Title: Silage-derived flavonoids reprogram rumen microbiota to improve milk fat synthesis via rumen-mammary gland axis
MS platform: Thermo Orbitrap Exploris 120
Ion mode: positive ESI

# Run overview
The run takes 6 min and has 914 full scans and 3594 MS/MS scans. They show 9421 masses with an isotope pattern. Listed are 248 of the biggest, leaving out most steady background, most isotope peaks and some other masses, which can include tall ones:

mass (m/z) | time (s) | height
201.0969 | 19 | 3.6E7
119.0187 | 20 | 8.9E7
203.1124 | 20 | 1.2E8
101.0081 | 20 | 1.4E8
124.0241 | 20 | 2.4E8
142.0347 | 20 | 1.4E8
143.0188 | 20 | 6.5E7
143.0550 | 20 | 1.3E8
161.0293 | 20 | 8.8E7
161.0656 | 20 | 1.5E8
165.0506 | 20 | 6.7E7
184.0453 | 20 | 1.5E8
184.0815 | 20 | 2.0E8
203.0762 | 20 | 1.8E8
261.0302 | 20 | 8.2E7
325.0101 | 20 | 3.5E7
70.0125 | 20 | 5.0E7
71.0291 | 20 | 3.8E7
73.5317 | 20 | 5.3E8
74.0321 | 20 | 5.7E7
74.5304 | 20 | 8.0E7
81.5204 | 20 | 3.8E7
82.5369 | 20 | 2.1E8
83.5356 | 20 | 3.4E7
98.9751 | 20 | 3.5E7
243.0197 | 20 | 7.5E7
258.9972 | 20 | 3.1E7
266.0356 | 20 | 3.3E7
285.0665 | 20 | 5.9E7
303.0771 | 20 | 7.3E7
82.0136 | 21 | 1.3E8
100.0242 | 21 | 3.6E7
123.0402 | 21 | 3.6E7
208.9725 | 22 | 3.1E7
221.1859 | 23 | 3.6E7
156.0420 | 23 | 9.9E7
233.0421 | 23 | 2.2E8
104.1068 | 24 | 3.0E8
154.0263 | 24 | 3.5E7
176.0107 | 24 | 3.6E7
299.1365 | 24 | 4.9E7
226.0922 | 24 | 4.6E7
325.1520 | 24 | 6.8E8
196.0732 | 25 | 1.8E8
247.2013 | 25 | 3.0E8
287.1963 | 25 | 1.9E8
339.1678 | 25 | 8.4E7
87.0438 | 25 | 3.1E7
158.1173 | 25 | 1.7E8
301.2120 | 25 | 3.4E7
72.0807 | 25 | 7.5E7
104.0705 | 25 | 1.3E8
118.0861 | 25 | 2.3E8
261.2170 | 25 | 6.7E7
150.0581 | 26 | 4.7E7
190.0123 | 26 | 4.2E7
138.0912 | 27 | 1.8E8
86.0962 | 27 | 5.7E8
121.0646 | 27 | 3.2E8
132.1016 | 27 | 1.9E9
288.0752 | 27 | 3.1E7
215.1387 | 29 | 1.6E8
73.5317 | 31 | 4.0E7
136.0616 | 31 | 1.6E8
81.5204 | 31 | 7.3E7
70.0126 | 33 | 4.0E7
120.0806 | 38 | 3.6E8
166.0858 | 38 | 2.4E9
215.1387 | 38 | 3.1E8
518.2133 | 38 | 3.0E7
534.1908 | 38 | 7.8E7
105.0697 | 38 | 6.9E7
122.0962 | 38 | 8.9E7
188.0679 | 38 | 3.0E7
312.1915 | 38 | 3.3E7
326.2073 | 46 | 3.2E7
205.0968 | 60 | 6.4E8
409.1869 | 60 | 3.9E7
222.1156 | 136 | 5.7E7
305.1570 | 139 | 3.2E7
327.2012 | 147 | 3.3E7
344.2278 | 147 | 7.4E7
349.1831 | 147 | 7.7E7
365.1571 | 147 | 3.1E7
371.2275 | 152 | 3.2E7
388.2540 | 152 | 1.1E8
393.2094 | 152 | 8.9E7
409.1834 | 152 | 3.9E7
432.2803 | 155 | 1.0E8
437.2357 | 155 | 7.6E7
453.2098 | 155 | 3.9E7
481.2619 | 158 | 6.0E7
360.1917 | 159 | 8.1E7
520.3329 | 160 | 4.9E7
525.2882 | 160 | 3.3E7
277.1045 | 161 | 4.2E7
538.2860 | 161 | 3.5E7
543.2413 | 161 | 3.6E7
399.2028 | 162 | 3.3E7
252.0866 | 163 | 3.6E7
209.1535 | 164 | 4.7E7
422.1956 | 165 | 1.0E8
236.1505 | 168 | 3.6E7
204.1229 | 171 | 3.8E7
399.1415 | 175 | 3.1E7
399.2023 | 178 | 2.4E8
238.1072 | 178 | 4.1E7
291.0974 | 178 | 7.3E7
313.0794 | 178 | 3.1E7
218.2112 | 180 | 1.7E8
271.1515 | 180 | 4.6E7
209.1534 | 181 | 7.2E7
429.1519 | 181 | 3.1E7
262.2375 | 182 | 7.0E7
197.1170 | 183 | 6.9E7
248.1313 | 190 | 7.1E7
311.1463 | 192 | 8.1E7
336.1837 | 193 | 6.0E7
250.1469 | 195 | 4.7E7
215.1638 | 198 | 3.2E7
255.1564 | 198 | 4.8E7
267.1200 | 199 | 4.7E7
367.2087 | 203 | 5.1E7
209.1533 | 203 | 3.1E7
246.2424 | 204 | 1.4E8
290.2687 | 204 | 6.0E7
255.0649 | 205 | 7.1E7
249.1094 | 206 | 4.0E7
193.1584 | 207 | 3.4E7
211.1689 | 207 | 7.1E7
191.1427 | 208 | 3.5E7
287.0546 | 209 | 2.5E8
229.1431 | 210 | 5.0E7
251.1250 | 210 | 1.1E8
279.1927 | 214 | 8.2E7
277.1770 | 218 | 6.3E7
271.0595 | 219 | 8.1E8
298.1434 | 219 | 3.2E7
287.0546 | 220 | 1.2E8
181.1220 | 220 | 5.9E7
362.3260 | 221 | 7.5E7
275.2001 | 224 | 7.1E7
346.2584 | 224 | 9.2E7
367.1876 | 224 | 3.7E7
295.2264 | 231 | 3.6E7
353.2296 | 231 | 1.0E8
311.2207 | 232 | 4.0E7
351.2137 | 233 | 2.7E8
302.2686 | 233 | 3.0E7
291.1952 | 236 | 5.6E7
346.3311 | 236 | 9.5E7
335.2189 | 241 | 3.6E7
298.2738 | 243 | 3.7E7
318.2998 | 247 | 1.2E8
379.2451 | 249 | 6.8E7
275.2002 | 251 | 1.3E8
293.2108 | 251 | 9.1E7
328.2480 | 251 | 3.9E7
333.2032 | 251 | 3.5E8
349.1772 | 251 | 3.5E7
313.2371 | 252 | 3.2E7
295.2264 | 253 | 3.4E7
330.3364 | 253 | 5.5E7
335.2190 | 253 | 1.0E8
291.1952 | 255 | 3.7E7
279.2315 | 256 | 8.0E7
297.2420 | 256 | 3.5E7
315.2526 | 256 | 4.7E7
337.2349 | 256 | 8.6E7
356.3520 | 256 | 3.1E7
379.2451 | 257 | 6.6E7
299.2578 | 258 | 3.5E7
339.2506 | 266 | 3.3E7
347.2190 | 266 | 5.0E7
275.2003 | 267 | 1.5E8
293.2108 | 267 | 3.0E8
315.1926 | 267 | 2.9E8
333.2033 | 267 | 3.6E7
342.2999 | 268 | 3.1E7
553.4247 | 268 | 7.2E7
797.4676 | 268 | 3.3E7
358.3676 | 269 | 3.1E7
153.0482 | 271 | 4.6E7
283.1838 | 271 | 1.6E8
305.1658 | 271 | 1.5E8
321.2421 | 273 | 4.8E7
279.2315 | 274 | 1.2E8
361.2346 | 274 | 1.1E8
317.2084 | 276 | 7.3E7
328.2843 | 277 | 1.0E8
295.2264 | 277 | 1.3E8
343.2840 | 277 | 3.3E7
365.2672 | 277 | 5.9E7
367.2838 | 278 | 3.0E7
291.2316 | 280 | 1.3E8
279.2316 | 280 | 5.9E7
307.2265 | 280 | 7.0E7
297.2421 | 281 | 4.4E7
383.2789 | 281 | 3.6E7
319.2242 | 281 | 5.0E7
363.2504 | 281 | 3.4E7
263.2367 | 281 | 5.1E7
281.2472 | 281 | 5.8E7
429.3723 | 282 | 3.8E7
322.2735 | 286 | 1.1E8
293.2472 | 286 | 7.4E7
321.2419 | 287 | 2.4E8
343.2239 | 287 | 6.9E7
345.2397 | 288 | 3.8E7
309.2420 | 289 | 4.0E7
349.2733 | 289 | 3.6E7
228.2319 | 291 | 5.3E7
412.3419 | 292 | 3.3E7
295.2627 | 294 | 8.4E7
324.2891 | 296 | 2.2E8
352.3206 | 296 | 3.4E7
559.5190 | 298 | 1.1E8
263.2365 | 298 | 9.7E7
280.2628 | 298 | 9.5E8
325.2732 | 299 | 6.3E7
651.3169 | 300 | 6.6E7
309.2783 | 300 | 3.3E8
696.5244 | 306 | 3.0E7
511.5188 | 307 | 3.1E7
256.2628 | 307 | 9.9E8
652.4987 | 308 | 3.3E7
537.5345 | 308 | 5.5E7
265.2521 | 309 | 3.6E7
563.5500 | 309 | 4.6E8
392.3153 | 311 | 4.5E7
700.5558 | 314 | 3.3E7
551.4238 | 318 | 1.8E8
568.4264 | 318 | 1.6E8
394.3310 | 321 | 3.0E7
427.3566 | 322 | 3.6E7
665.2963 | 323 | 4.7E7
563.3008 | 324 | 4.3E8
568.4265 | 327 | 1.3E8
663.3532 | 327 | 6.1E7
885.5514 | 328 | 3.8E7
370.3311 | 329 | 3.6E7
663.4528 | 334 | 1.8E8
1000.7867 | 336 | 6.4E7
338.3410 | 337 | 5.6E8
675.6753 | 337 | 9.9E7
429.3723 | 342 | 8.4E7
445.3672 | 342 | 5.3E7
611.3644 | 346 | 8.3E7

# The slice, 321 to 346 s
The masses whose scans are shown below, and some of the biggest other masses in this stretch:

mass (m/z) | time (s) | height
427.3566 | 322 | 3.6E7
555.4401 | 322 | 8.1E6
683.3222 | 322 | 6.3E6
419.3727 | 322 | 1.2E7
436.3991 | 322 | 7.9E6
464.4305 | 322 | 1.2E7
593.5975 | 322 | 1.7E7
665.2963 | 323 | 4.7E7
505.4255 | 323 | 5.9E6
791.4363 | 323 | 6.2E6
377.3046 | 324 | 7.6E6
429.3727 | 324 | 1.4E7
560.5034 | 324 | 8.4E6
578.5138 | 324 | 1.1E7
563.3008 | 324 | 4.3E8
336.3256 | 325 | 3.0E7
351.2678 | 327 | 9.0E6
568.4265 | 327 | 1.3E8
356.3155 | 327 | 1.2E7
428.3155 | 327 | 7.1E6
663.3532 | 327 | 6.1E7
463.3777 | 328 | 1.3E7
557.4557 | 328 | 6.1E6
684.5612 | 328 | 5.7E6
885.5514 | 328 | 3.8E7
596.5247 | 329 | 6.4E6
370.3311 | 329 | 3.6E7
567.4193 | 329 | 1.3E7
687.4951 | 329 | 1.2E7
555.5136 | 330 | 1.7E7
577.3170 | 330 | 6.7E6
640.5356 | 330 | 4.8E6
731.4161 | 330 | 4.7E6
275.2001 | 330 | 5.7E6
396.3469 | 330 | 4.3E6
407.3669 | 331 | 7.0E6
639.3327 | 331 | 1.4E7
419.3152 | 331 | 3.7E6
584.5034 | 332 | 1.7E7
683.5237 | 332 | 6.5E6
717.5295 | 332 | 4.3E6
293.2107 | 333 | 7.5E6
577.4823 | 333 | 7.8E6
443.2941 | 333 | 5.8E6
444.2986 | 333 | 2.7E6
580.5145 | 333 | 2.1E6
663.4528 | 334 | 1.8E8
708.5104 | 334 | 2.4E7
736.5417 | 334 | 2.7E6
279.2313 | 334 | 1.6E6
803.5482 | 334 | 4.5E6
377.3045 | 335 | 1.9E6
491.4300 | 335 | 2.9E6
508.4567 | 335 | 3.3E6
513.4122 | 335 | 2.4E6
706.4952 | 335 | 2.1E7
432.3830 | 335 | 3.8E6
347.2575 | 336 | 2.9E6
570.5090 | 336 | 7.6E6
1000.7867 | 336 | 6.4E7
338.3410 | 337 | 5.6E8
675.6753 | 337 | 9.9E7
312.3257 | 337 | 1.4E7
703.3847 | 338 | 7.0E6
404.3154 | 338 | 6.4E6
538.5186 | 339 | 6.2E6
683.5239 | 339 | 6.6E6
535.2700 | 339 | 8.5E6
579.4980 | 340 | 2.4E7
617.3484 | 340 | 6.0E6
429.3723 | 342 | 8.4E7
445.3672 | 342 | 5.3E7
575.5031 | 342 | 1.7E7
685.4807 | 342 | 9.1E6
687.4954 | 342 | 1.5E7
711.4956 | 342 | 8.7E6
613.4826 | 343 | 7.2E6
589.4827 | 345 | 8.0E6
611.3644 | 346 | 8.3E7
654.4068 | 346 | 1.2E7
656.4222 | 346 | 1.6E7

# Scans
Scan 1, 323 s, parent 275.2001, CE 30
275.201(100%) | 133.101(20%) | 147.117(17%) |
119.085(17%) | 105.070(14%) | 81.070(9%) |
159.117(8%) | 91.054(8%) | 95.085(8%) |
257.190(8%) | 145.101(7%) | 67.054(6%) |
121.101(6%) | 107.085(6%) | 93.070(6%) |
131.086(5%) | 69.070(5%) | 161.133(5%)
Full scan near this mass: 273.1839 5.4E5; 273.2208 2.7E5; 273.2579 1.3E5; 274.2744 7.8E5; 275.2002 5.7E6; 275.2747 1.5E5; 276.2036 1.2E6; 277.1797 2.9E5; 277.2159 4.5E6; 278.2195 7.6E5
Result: Ion formula C18H27O2+; adduct and structure open. (p = 1.00).
Peak formulas, by exact mass: 67.054 C5H7+; 69.070 C5H9+; 81.070 C6H9+; 91.054 C7H7+; 93.070 C7H9+; 95.085 C7H11+; 105.070 C8H9+; 107.085 C8H11+; 119.085 C9H11+; 121.101 C9H13+; 131.086 C10H11+; 133.101 C10H13+; 145.101 C11H13+; 147.117 C11H15+; 159.117 C12H15+; 161.133 C12H17+; 257.190 C18H25O+; 275.201 precursor

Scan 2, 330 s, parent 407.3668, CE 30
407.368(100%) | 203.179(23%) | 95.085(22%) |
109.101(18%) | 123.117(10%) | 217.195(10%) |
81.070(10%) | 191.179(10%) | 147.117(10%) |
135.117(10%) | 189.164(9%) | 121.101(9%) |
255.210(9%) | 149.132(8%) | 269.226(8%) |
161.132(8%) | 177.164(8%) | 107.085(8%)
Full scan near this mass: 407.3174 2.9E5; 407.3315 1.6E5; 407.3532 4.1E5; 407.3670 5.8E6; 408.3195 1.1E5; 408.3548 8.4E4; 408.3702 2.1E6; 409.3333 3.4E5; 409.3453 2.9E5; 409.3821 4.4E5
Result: Ion formula C30H47+; adduct and structure open. (p = 0.96).
Peak formulas, by exact mass: 81.070 C6H9+; 95.085 C7H11+; 107.085 C8H11+; 109.101 C8H13+; 121.101 C9H13+; 123.117 C9H15+; 135.117 C10H15+; 147.117 C11H15+; 149.132 C11H17+; 161.132 C12H17+; 177.164 C13H21+; 189.164 C14H21+; 191.179 C14H23+; 203.179 C15H23+; 217.195 C16H25+; 255.210 C19H27+; 269.226 C20H29+; 407.368 precursor

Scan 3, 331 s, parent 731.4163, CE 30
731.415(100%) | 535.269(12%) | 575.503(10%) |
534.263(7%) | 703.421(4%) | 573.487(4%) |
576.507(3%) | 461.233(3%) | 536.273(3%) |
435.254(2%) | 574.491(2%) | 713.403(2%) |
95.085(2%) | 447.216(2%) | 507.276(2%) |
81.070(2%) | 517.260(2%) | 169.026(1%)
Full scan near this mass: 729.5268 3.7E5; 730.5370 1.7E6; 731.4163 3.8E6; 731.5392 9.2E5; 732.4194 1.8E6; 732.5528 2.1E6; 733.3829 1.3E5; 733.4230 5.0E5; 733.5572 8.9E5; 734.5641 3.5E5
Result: Losses from the precursor: CO to 703.421. Small ions: 95.085 C7H11+, 81.070 C6H9+.

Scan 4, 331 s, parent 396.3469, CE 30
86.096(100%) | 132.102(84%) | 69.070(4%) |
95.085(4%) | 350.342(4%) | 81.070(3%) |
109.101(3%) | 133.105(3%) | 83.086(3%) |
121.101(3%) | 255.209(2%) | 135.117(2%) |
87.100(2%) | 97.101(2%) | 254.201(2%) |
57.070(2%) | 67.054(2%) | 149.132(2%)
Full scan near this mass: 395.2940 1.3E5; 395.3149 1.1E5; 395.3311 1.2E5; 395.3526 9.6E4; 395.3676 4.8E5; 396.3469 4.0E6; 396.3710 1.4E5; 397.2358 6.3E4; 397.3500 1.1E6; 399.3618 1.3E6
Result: [M+H]+ of FA 18:1 amide of leucine, C24H45NO3; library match, given at the level the spectrum supports. Belongs to N-acyl amide.
Peak formulas, by exact mass: 81.070 C6H9+; 83.086 C6H11+; 86.096 C5H12N+; 95.085 C7H11+; 97.101 C7H13+; 109.101 C8H13+; 121.101 C9H13+; 132.102 C6H14NO2+; 135.117 C10H15+; 149.132 C11H17+; 350.342 C23H44NO+

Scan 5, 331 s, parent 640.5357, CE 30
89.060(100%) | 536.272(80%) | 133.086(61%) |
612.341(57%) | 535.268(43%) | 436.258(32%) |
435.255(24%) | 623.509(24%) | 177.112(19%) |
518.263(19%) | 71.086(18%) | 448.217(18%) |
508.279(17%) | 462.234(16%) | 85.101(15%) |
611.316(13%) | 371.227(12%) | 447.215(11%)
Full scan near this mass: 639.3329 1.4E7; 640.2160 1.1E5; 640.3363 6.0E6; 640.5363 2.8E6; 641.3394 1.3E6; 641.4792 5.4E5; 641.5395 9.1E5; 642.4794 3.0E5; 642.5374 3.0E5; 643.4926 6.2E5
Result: Ion formula C34H74NO9+; adduct and structure open. A better scan would help confirm this. The spectrum may be mixed.

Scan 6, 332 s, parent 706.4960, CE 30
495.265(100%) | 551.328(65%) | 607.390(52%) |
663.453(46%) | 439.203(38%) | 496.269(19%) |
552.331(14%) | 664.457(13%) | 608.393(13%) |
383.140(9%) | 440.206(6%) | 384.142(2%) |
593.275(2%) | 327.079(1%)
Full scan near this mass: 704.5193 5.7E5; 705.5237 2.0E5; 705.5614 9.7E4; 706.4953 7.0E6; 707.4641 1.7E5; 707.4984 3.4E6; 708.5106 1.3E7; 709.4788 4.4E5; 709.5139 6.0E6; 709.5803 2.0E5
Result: Formula candidates: C44H69NO4P+, score 0.10.

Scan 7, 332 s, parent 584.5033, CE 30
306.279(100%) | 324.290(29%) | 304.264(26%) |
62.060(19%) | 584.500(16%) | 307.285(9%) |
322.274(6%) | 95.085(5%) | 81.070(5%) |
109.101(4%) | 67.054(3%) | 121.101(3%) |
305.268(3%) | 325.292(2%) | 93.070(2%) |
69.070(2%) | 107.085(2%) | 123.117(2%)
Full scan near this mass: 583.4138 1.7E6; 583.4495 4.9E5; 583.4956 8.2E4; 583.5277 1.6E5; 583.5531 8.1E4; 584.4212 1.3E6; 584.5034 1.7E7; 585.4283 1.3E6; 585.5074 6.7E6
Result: Likely formula C38H65NO3 ([M+H]+, ion C38H66NO3+). (p = 0.71).
Peak formulas, by exact mass: 62.060 C2H8NO+; 81.070 C6H9+; 95.085 C7H11+; 304.264 C20H34NO+; 306.279 C20H36NO+; 322.274 C20H36NO2+; 324.290 C20H38NO2+; 584.500 precursor
Chance of each structure for C38H65NO3 [M+H]+: 0.10 CCC=CCC=CCC=CCCCCCCCC(=O)OCCNC(=O)CCCCCCCC=CCC=CCCCCC (in silico); 0.05 CCC=CCC=CCC=CCCCCCCCC(=O)N(CCO)C(=O)CCCCCCCC=CCC=CCCCCC (in silico); 0.85 not listed

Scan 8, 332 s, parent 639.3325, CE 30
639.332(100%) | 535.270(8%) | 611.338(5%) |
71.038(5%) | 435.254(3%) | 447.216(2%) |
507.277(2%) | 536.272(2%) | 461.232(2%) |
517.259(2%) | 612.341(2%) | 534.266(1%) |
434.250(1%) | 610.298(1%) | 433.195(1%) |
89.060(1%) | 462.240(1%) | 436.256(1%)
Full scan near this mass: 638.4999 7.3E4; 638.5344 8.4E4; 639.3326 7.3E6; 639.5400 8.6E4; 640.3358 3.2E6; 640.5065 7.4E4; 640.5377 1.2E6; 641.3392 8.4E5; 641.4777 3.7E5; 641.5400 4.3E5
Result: Losses from the precursor: CO to 611.338. Small ions: 89.060 C4H9O2+.

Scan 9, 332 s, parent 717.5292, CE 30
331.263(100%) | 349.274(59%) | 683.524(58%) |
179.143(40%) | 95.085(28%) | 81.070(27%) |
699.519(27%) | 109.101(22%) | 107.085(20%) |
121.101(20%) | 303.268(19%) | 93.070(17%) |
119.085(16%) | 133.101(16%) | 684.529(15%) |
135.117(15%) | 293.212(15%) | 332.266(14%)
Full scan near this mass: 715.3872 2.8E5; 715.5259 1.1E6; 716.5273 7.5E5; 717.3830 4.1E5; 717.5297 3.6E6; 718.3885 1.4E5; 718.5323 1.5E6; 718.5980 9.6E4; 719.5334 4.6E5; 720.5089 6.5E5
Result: Formula only (level 4): C43H72O8, [M+H]+.
Peak formulas, by exact mass: 81.070 C6H9+; 93.070 C7H9+; 95.085 C7H11+; 107.085 C8H11+; 109.101 C8H13+; 119.085 C9H11+; 121.101 C9H13+; 133.101 C10H13+; 135.117 C10H15+; 179.143 C12H19O+; 293.212 C18H29O3+; 303.268 C21H35O+; 331.263 C22H35O2+; 349.274 C22H37O3+; 699.519 C43H71O7+

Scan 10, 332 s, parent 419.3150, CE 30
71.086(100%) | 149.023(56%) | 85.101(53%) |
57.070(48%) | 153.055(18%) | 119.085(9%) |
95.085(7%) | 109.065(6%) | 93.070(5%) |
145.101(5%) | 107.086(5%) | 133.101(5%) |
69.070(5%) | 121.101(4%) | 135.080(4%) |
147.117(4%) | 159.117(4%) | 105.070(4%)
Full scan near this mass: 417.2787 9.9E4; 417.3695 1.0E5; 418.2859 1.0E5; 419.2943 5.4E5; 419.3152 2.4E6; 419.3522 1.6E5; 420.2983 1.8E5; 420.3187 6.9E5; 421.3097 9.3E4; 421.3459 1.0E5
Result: Ion formula C26H43O4+; adduct and structure open. (p = 1.00). Likely class: Benzene and substituted derivatives.
Peak formulas, by exact mass: 57.070 C4H9+; 69.070 C5H9+; 71.086 C5H11+; 85.101 C6H13+; 93.070 C7H9+; 95.085 C7H11+; 107.086 C8H11+; 109.065 C7H9O+; 119.085 C9H11+; 121.101 C9H13+; 133.101 C10H13+; 135.080 C9H11O+; 145.101 C11H13+; 147.117 C11H15+; 149.023 C8H5O3+; 153.055 C8H9O3+

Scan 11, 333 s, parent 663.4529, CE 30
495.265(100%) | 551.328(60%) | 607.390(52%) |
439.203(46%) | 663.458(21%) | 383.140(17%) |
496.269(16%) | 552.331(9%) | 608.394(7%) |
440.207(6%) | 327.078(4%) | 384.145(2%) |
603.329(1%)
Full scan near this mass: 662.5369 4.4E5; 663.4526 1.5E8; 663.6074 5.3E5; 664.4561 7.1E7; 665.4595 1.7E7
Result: [M+H]+, C42H63O4P, CC(C)(C)c1ccc(OP(=O)(Oc2ccc(C(C)(C)C)cc2C(C)(C)C)Oc2ccc(C(C)(C)C)cc2C(C)(C)C)c(C(C)(C)C)c1, Tris(2,4-di-tert-butylphenyl)phosphate [level 2] Isomers are not excluded.
Peak formulas, by exact mass: 327.078 C18H16O4P+; 383.140 C22H24O4P+; 439.203 C26H32O4P+; 495.265 C30H40O4P+; 551.328 C34H48O4P+; 607.390 C38H56O4P+; 663.458 precursor

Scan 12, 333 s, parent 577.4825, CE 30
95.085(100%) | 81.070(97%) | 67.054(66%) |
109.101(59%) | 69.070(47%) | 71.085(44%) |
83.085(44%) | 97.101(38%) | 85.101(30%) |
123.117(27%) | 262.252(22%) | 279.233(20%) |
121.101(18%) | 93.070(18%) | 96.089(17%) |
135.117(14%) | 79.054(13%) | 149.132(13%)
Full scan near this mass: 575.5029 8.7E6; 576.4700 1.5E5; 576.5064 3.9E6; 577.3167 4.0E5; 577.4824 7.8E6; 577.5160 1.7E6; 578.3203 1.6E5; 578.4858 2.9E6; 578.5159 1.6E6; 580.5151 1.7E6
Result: Tentative composition C36H65O5+. Another ion of the same compound would help confirm this. (p = 0.62).
Peak formulas, by exact mass: 67.054 C5H7+; 69.070 C5H9+; 71.085 C5H11+; 79.054 C6H7+; 81.070 C6H9+; 83.085 C6H11+; 85.101 C6H13+; 93.070 C7H9+; 95.085 C7H11+; 97.101 C7H13+; 109.101 C8H13+; 121.101 C9H13+; 123.117 C9H15+; 135.117 C10H15+; 149.132 C11H17+; 279.233 C18H31O2+

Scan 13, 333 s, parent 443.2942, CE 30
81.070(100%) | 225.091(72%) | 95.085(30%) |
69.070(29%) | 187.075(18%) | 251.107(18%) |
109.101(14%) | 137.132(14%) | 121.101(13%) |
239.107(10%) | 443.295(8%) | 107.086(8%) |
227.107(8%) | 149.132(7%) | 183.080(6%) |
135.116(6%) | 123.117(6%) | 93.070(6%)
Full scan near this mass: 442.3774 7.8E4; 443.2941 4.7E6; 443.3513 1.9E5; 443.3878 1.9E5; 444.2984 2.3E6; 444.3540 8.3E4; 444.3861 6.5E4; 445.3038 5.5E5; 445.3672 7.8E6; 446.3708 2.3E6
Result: Ion formula C31H39O2+; adduct and structure open. (p = 0.95).
Peak formulas, by exact mass: 69.070 C5H9+; 81.070 C6H9+; 93.070 C7H9+; 95.085 C7H11+; 107.086 C8H11+; 109.101 C8H13+; 121.101 C9H13+; 123.117 C9H15+; 135.116 C10H15+; 137.132 C10H17+; 149.132 C11H17+; 183.080 C13H11O+; 187.075 C12H11O2+; 225.091 C15H13O2+; 227.107 C15H15O2+; 239.107 C16H15O2+; 251.107 C17H15O2+; 443.295 precursor

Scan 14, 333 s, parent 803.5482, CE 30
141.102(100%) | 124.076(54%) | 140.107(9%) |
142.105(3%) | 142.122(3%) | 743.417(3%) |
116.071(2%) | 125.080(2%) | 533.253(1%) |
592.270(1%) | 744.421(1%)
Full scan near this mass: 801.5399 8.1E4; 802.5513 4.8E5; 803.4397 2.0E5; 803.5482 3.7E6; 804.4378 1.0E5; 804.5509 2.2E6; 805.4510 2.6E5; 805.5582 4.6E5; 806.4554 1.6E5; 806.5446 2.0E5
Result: Small ions: 141.102 C7H13N2O+, 140.107 C8H14NO+, 124.076 C7H10NO+.

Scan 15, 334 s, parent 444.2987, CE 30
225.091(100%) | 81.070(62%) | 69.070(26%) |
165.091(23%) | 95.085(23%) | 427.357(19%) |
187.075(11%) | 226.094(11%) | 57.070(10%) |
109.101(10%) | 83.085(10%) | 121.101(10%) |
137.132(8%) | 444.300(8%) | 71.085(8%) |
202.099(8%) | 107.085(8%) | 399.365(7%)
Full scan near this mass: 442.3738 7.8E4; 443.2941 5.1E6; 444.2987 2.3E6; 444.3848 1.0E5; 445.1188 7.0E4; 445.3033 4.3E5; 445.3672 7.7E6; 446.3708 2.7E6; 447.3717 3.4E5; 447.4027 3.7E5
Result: Tentative composition C31H39O2+. What was isolated is the M+1 isotope of that ion. (p = 0.79)

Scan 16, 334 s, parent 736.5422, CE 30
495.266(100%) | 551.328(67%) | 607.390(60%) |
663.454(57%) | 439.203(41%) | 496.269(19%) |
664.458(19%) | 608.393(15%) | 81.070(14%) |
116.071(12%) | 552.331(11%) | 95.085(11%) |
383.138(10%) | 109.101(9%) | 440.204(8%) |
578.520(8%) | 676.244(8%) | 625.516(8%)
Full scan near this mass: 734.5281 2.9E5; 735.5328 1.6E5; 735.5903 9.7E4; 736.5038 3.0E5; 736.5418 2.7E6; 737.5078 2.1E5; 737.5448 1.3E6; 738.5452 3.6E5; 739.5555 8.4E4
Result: Small ions: 116.071 C5H10NO2+, 109.101 C8H13+, 95.085 C7H11+, 81.070 C6H9+.

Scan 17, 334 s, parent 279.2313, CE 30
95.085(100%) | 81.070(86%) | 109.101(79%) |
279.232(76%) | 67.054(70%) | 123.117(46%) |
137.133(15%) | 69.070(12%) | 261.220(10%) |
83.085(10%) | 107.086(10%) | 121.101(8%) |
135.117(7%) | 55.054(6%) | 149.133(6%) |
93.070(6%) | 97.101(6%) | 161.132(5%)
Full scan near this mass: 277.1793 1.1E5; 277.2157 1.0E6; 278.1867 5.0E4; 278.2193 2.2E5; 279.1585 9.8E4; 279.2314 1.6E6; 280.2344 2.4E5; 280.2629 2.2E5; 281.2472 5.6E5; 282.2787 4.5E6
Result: Ion formula C18H31O2+; adduct and structure open. (p = 1.00). Likely class: Fatty Acyls. Possibly formed in the source.
Peak formulas, by exact mass: 55.054 C4H7+; 67.054 C5H7+; 69.070 C5H9+; 81.070 C6H9+; 83.085 C6H11+; 93.070 C7H9+; 95.085 C7H11+; 97.101 C7H13+; 107.086 C8H11+; 109.101 C8H13+; 121.101 C9H13+; 123.117 C9H15+; 135.117 C10H15+; 137.133 C10H17+; 149.133 C11H17+; 161.132 C12H17+; 279.232 precursor

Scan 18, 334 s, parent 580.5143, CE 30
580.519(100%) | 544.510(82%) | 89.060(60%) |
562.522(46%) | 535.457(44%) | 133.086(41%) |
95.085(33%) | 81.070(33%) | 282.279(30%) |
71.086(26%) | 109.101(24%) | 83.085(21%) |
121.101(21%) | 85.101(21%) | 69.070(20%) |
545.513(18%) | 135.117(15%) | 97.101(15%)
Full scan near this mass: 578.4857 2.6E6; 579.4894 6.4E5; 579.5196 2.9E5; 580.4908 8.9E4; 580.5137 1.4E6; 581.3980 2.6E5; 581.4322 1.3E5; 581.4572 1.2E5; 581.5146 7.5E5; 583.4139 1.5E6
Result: Losses from the precursor: C2H7N to 535.457. Small ions: 135.117 C10H15+, 133.086 C6H13O3+, 121.101 C9H13+, 109.101 C8H13+, 97.101 C7H13+, 95.085 C7H11+, 89.060 C4H9O2+, 85.101 C6H13+, 83.085 C6H11+, 81.070 C6H9+, 71.086 C5H11+, 69.070 C5H9+. Often a marker: 133.086 (polyethylene glycol unit), 89.060 (polyethylene glycol unit); isomers are possible.

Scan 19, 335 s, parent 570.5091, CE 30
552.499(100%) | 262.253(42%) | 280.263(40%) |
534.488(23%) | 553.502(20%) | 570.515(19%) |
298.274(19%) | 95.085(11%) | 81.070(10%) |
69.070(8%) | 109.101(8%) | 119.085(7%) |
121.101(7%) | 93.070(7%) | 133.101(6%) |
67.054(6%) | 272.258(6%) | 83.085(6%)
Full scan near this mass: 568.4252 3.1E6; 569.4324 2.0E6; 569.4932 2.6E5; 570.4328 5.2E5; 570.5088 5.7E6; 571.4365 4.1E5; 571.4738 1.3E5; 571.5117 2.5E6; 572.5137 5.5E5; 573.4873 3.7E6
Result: Likely formula C34H67NO5 ([M+H]+, ion C34H68NO5+). (p = 0.96).
Peak formulas, by exact mass: 67.054 C5H7+; 69.070 C5H9+; 81.070 C6H9+; 83.085 C6H11+; 93.070 C7H9+; 95.085 C7H11+; 109.101 C8H13+; 119.085 C9H11+; 121.101 C9H13+; 133.101 C10H13+; 262.253 C18H32N+; 272.258 C16H34NO2+; 280.263 C18H34NO+; 298.274 C18H36NO2+; 534.488 C34H64NO3+; 552.499 C34H66NO4+; 570.515 precursor

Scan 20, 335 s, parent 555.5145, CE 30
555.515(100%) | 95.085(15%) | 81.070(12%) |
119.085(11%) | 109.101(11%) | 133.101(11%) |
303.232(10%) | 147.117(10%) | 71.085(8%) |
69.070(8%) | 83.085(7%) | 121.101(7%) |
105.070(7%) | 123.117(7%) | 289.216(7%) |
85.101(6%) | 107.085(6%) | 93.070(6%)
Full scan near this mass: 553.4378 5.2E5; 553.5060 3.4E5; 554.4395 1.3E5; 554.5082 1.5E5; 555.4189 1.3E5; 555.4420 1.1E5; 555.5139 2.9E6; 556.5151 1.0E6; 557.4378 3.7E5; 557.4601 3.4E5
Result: The ion is best explained as C38H67O2+.
Peak formulas, by exact mass: 69.070 C5H9+; 71.085 C5H11+; 81.070 C6H9+; 83.085 C6H11+; 85.101 C6H13+; 93.070 C7H9+; 95.085 C7H11+; 105.070 C8H9+; 107.085 C8H11+; 109.101 C8H13+; 119.085 C9H11+; 121.101 C9H13+; 123.117 C9H15+; 133.101 C10H13+; 147.117 C11H15+; 289.216 C19H29O2+; 303.232 C20H31O2+; 555.515 precursor

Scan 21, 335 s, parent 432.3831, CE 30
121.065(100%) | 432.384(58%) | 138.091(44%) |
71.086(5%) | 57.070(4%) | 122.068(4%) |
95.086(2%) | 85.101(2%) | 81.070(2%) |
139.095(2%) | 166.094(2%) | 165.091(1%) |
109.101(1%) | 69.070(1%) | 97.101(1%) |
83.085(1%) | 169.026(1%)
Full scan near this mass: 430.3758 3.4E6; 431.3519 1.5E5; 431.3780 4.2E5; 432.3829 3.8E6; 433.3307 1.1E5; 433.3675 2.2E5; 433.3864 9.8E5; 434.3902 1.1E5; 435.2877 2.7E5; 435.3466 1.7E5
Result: [M+H]+ of C28H49NO2; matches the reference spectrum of c1cc(CCNC(=O)CCCCCCCCCCCCCCCCCCC)ccc1O. Branching and double-bond position are not determined by this spectrum. Belongs to Phenols.
Peak formulas, by exact mass: 57.070 C4H9+; 71.086 C5H11+; 81.070 C6H9+; 85.101 C6H13+; 95.086 C7H11+; 121.065 C8H9O+; 138.091 C8H12NO+; 432.384 precursor

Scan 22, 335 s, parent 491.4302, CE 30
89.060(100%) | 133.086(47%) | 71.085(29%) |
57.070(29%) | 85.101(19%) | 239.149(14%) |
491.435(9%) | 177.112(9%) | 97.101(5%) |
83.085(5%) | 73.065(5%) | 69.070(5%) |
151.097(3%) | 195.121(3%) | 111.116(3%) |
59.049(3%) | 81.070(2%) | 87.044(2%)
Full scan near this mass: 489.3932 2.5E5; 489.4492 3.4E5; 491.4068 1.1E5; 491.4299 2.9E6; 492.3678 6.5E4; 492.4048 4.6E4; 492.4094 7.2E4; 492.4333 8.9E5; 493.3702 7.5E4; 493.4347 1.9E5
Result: Likely formula C28H58O6 ([M+H]+, ion C28H59O6+). (p = 0.98). Likely class: Organooxygen compounds.
Peak formulas, by exact mass: 57.070 C4H9+; 69.070 C5H9+; 71.085 C5H11+; 73.065 C4H9O+; 83.085 C6H11+; 85.101 C6H13+; 97.101 C7H13+; 239.149 C10H23O6+; 491.435 precursor

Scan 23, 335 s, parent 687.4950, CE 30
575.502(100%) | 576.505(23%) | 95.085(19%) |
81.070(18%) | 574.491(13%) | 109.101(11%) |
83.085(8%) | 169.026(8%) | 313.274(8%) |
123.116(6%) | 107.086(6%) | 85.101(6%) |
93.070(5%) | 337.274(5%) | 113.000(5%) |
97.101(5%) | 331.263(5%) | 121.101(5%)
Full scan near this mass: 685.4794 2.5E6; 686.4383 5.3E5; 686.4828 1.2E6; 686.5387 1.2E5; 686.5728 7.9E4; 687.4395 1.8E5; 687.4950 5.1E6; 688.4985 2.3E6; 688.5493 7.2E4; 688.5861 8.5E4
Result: Likely formula C38H71O8P ([M+H]+, ion C38H72O8P+). (p = 0.96). Likely class: Glycerophospholipids.
Peak formulas, by exact mass: 81.070 C6H9+; 83.085 C6H11+; 85.101 C6H13+; 93.070 C7H9+; 95.085 C7H11+; 97.101 C7H13+; 107.086 C8H11+; 109.101 C8H13+; 113.000 CH6O4P+; 121.101 C9H13+; 123.116 C9H15+; 169.026 C4H10O5P+; 313.274 C19H37O3+; 331.263 C22H35O2+; 337.274 C21H37O3+; 575.502 C37H67O4+

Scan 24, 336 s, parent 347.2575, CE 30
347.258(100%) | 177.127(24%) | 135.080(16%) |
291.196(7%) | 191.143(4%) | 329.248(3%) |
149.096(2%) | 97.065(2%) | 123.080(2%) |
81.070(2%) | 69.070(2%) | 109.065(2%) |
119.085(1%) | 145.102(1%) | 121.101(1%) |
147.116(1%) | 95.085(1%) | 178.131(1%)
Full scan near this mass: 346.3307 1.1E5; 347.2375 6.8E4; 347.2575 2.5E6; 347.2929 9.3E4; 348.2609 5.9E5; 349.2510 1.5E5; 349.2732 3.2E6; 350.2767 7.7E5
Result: Ion formula C22H35O3+; adduct and structure open. (p = 0.99).
Peak formulas, by exact mass: 69.070 C5H9+; 81.070 C6H9+; 95.085 C7H11+; 97.065 C6H9O+; 109.065 C7H9O+; 119.085 C9H11+; 121.101 C9H13+; 123.080 C8H11O+; 135.080 C9H11O+; 145.102 C11H13+; 147.116 C11H15+; 149.096 C10H13O+; 177.127 C12H17O+; 191.143 C13H19O+; 291.196 C18H27O3+; 329.248 C22H33O2+; 347.258 precursor

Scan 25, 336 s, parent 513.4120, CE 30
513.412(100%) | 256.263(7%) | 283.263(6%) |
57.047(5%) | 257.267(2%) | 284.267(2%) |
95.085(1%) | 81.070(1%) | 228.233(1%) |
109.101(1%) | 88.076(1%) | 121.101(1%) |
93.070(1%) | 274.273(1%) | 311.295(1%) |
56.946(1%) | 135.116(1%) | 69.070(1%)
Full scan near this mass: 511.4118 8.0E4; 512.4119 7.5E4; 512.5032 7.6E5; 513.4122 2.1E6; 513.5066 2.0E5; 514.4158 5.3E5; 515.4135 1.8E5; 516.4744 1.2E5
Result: Appears at about the same time as scan 22, and the two masses fit one molecule, C28H58O6, as [M+H]+ there and [M+Na]+ here. The ion is then C28H58NaO6+.

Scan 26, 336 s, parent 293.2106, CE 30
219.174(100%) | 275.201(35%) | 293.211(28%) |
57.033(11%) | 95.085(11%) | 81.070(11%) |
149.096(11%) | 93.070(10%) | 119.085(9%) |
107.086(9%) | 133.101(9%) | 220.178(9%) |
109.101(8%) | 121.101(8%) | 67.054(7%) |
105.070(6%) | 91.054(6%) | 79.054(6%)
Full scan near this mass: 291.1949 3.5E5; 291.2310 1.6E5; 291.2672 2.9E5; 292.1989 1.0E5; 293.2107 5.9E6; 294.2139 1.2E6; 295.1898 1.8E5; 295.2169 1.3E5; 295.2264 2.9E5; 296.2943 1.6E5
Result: Ion formula C18H29O3+; adduct and structure open. (p = 1.00).
Peak formulas, by exact mass: 57.033 C3H5O+; 67.054 C5H7+; 79.054 C6H7+; 81.070 C6H9+; 91.054 C7H7+; 93.070 C7H9+; 95.085 C7H11+; 105.070 C8H9+; 107.086 C8H11+; 109.101 C8H13+; 119.085 C9H11+; 121.101 C9H13+; 133.101 C10H13+; 149.096 C10H13O+; 219.174 C15H23O+; 275.201 C18H27O2+; 293.211 precursor

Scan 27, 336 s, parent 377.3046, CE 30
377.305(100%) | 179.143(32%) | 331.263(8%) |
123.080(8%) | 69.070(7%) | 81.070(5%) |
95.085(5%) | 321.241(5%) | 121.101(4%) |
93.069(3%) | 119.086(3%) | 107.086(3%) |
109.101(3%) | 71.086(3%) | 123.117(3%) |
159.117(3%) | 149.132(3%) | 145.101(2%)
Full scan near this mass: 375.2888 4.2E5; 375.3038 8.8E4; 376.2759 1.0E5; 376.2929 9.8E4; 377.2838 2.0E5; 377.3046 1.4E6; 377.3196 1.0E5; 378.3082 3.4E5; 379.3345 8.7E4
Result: Likely formula C24H40O3 ([M+H]+, ion C24H41O3+). (p = 0.84). Likely class: Fatty Acyls.
Peak formulas, by exact mass: 69.070 C5H9+; 71.086 C5H11+; 81.070 C6H9+; 93.069 C7H9+; 95.085 C7H11+; 107.086 C8H11+; 109.101 C8H13+; 119.086 C9H11+; 121.101 C9H13+; 123.080 C8H11O+; 123.117 C9H15+; 145.101 C11H13+; 149.132 C11H17+; 159.117 C12H15+; 179.143 C12H19O+; 321.241 C20H33O3+; 331.263 C22H35O2+; 377.305 precursor
Chance of each structure for C24H40O3 [M+H]+: 0.16 CCCCCc1oc(C=CCCCCCCCCC(=O)OCC)c(C)c1C (in silico); 0.84 not listed

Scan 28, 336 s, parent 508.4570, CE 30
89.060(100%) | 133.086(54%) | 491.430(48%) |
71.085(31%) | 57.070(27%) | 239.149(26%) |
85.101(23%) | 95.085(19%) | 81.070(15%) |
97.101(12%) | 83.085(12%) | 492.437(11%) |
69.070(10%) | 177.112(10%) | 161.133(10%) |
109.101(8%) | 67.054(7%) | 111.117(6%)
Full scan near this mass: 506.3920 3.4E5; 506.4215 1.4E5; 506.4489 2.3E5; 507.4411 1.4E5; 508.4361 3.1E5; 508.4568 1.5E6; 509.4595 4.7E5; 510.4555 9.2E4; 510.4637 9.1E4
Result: Comes out with scan 22, and together they fit one molecule, C28H58O6, as [M+H]+ there and [M+NH4]+ here. The ion is then C28H62NO6+.
Peak formulas, by exact mass: 57.070 C4H9+; 67.054 C5H7+; 69.070 C5H9+; 71.085 C5H11+; 81.070 C6H9+; 83.085 C6H11+; 85.101 C6H13+; 95.085 C7H11+; 97.101 C7H13+; 109.101 C8H13+; 111.117 C8H15+; 161.133 C12H17+; 239.149 C10H23O6+; 491.430 C28H59O6+
Chance of each structure for C28H58O6 [M+NH4]+: 0.32 2-[2-[2-[2-(2-octadecoxyethoxy)ethoxy]ethoxy]ethoxy]ethanol, CCCCCCCCCCCCCCCCCCOCCOCCOCCOCCOCCO; 0.68 not listed

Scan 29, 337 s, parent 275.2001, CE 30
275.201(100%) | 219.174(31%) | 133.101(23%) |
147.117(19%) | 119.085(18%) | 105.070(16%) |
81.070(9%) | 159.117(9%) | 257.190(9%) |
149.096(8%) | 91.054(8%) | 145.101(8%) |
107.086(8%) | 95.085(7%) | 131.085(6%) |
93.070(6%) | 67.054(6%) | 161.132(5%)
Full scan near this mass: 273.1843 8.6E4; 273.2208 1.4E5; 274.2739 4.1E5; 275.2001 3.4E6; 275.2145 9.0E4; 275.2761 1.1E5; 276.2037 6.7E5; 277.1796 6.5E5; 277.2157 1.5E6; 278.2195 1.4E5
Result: Ion formula C18H27O2+; adduct and structure open. Possibly formed in the source. (p = 1.00).
Peak formulas, by exact mass: 67.054 C5H7+; 81.070 C6H9+; 91.054 C7H7+; 93.070 C7H9+; 95.085 C7H11+; 105.070 C8H9+; 107.086 C8H11+; 119.085 C9H11+; 131.085 C10H11+; 133.101 C10H13+; 145.101 C11H13+; 147.117 C11H15+; 149.096 C10H13O+; 159.117 C12H15+; 161.132 C12H17+; 219.174 C15H23O+; 257.190 C18H25O+; 275.201 precursor

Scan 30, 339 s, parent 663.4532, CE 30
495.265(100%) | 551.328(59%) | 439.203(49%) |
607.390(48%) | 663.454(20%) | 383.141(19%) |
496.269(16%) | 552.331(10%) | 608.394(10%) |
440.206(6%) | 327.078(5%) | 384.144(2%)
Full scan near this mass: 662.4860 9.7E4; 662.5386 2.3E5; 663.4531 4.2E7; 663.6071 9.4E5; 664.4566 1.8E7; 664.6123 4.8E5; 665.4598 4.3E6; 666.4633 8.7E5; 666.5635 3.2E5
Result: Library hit: Tris(2,4-di-tert-butylphenyl)phosphate; C42H63O4P; [M+H]+; CC(C)(C)c1ccc(OP(=O)(Oc2ccc(C(C)(C)C)cc2C(C)(C)C)Oc2ccc(C(C)(C)C)cc2C(C)(C)C)c(C(C)(C)C)c1. Class: Organic acids and derivatives / Organic phosphoric acids and derivatives.
Peak formulas, by exact mass: 327.078 C18H16O4P+; 383.141 C22H24O4P+; 439.203 C26H32O4P+; 495.265 C30H40O4P+; 551.328 C34H48O4P+; 607.390 C38H56O4P+; 663.454 precursor

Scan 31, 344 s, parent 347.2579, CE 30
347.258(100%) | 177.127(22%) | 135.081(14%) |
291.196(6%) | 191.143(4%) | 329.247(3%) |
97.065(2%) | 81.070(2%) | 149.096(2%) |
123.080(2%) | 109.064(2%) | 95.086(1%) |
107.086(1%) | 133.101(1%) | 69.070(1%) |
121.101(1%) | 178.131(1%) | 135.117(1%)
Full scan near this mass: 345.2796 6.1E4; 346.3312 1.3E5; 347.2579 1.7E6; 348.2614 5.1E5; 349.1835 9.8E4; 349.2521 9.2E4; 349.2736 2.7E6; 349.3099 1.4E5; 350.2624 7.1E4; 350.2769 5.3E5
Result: Likely formula C22H34O3 ([M+H]+, ion C22H35O3+). (p = 0.79).
Peak formulas, by exact mass: 69.070 C5H9+; 81.070 C6H9+; 95.086 C7H11+; 97.065 C6H9O+; 107.086 C8H11+; 109.064 C7H9O+; 121.101 C9H13+; 123.080 C8H11O+; 133.101 C10H13+; 135.081 C9H11O+; 135.117 C10H15+; 149.096 C10H13O+; 177.127 C12H17O+; 191.143 C13H19O+; 291.196 C18H27O3+; 329.247 C22H33O2+; 347.258 precursor
Chance of each structure for C22H34O3 [M+H]+: 0.17 CCCC=Cc1oc(C=CCCCCCCCCC(=O)O)c(C)c1C (in silico); 0.83 not listed

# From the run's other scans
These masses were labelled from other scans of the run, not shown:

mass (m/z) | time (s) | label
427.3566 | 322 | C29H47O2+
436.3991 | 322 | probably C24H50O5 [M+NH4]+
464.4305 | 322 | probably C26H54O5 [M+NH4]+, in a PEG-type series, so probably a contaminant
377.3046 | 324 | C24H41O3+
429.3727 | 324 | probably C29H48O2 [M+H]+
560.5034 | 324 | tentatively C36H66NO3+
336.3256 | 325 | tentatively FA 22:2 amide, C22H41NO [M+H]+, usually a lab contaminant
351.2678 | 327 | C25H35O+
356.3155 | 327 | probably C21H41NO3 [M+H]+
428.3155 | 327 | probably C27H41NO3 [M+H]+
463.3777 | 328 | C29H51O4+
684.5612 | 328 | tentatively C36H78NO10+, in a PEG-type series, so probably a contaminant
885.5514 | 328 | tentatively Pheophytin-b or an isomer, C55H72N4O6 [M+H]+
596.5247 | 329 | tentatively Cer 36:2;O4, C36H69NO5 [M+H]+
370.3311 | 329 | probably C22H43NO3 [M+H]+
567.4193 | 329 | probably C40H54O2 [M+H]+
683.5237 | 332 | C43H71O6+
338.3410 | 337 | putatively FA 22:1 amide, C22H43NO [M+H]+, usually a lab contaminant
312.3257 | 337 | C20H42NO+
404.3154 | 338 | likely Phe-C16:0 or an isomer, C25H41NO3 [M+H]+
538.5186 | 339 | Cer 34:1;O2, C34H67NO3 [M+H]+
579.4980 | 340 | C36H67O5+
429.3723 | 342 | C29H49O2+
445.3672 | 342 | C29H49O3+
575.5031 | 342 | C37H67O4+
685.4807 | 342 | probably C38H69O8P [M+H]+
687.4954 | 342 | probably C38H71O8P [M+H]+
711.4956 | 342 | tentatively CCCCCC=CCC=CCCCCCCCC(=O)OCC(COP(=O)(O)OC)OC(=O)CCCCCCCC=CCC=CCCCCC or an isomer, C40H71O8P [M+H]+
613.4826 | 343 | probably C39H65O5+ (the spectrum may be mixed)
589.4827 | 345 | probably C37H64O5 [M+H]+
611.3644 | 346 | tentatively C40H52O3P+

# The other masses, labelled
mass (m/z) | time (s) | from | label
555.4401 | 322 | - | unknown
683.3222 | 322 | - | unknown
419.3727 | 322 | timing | probably [M+H]+ of the molecule that gives 436.3991 (C24H50O5)
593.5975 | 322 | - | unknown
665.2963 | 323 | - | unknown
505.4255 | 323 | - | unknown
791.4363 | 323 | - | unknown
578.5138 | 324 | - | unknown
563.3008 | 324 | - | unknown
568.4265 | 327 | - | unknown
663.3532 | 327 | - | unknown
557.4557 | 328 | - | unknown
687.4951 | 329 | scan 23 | probably C38H71O8P [M+H]+
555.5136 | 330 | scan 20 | C38H67O2+
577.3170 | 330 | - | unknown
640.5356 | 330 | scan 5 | probably C34H74NO9+ (the spectrum may be mixed), in a PEG-type series, so probably a contaminant
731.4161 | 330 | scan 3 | unknown
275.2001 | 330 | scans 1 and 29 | C18H27O2+
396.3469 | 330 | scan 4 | putatively FA 18:1 amide of leucine, C24H45NO3 [M+H]+
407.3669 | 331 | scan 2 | C30H47+
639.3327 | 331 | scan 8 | unknown
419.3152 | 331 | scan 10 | C26H43O4+
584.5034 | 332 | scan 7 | probably C38H65NO3 [M+H]+
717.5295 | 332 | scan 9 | probably C43H72O8 [M+H]+
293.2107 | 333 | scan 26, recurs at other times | C18H29O3+ (perhaps background, or a peak's tail)
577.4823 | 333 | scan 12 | tentatively C36H65O5+
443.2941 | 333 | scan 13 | C31H39O2+
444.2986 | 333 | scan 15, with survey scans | probably an isotope peak of 443.2941
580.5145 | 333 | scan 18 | unknown
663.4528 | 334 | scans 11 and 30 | putatively Tris(2,4-di-tert-butylphenyl)phosphate, C42H63O4P [M+H]+, usually a lab contaminant
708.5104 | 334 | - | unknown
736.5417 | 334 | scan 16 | unknown
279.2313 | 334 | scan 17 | C18H31O2+
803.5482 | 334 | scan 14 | unknown
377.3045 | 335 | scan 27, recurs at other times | probably C24H40O3 [M+H]+ (perhaps background, or a peak's tail)
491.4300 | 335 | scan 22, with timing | probably [M+H]+ of the molecule that gives 508.4567 (C28H58O6)
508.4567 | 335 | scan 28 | probably C28H58O6 [M+NH4]+
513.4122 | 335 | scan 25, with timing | probably [M+Na]+ of the molecule that gives 508.4567 (C28H58O6)
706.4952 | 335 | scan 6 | unknown
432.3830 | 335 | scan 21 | putatively CCCCCCCCCCCCCCCCCCCC(=O)NCCc1ccc(O)cc1 or an isomer, C28H49NO2 [M+H]+
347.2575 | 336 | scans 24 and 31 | probably C22H34O3 [M+H]+
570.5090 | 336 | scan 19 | probably C34H67NO5 [M+H]+
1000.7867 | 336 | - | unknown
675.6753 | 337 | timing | probably [2M+H]+ of the molecule that gives 338.3410 (putatively FA 22:1 amide), usually a lab contaminant
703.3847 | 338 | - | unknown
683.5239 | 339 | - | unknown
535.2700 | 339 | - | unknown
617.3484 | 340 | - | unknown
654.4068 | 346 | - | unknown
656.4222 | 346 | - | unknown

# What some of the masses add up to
- At 322 s, 2 masses probably come from one molecule, C24H50O5: 436.3991 [M+NH4]+ and 419.3727 [M+H]+.
- At 335 s, 3 masses probably come from one molecule, C28H58O6: 508.4567 [M+NH4]+, 491.4300 [M+H]+ and 513.4122 [M+Na]+.
- At 337 s, 2 masses probably come from one molecule, putatively FA 22:1 amide (C22H43NO), usually a lab contaminant: 338.3410 [M+H]+ and 675.6753 [2M+H]+.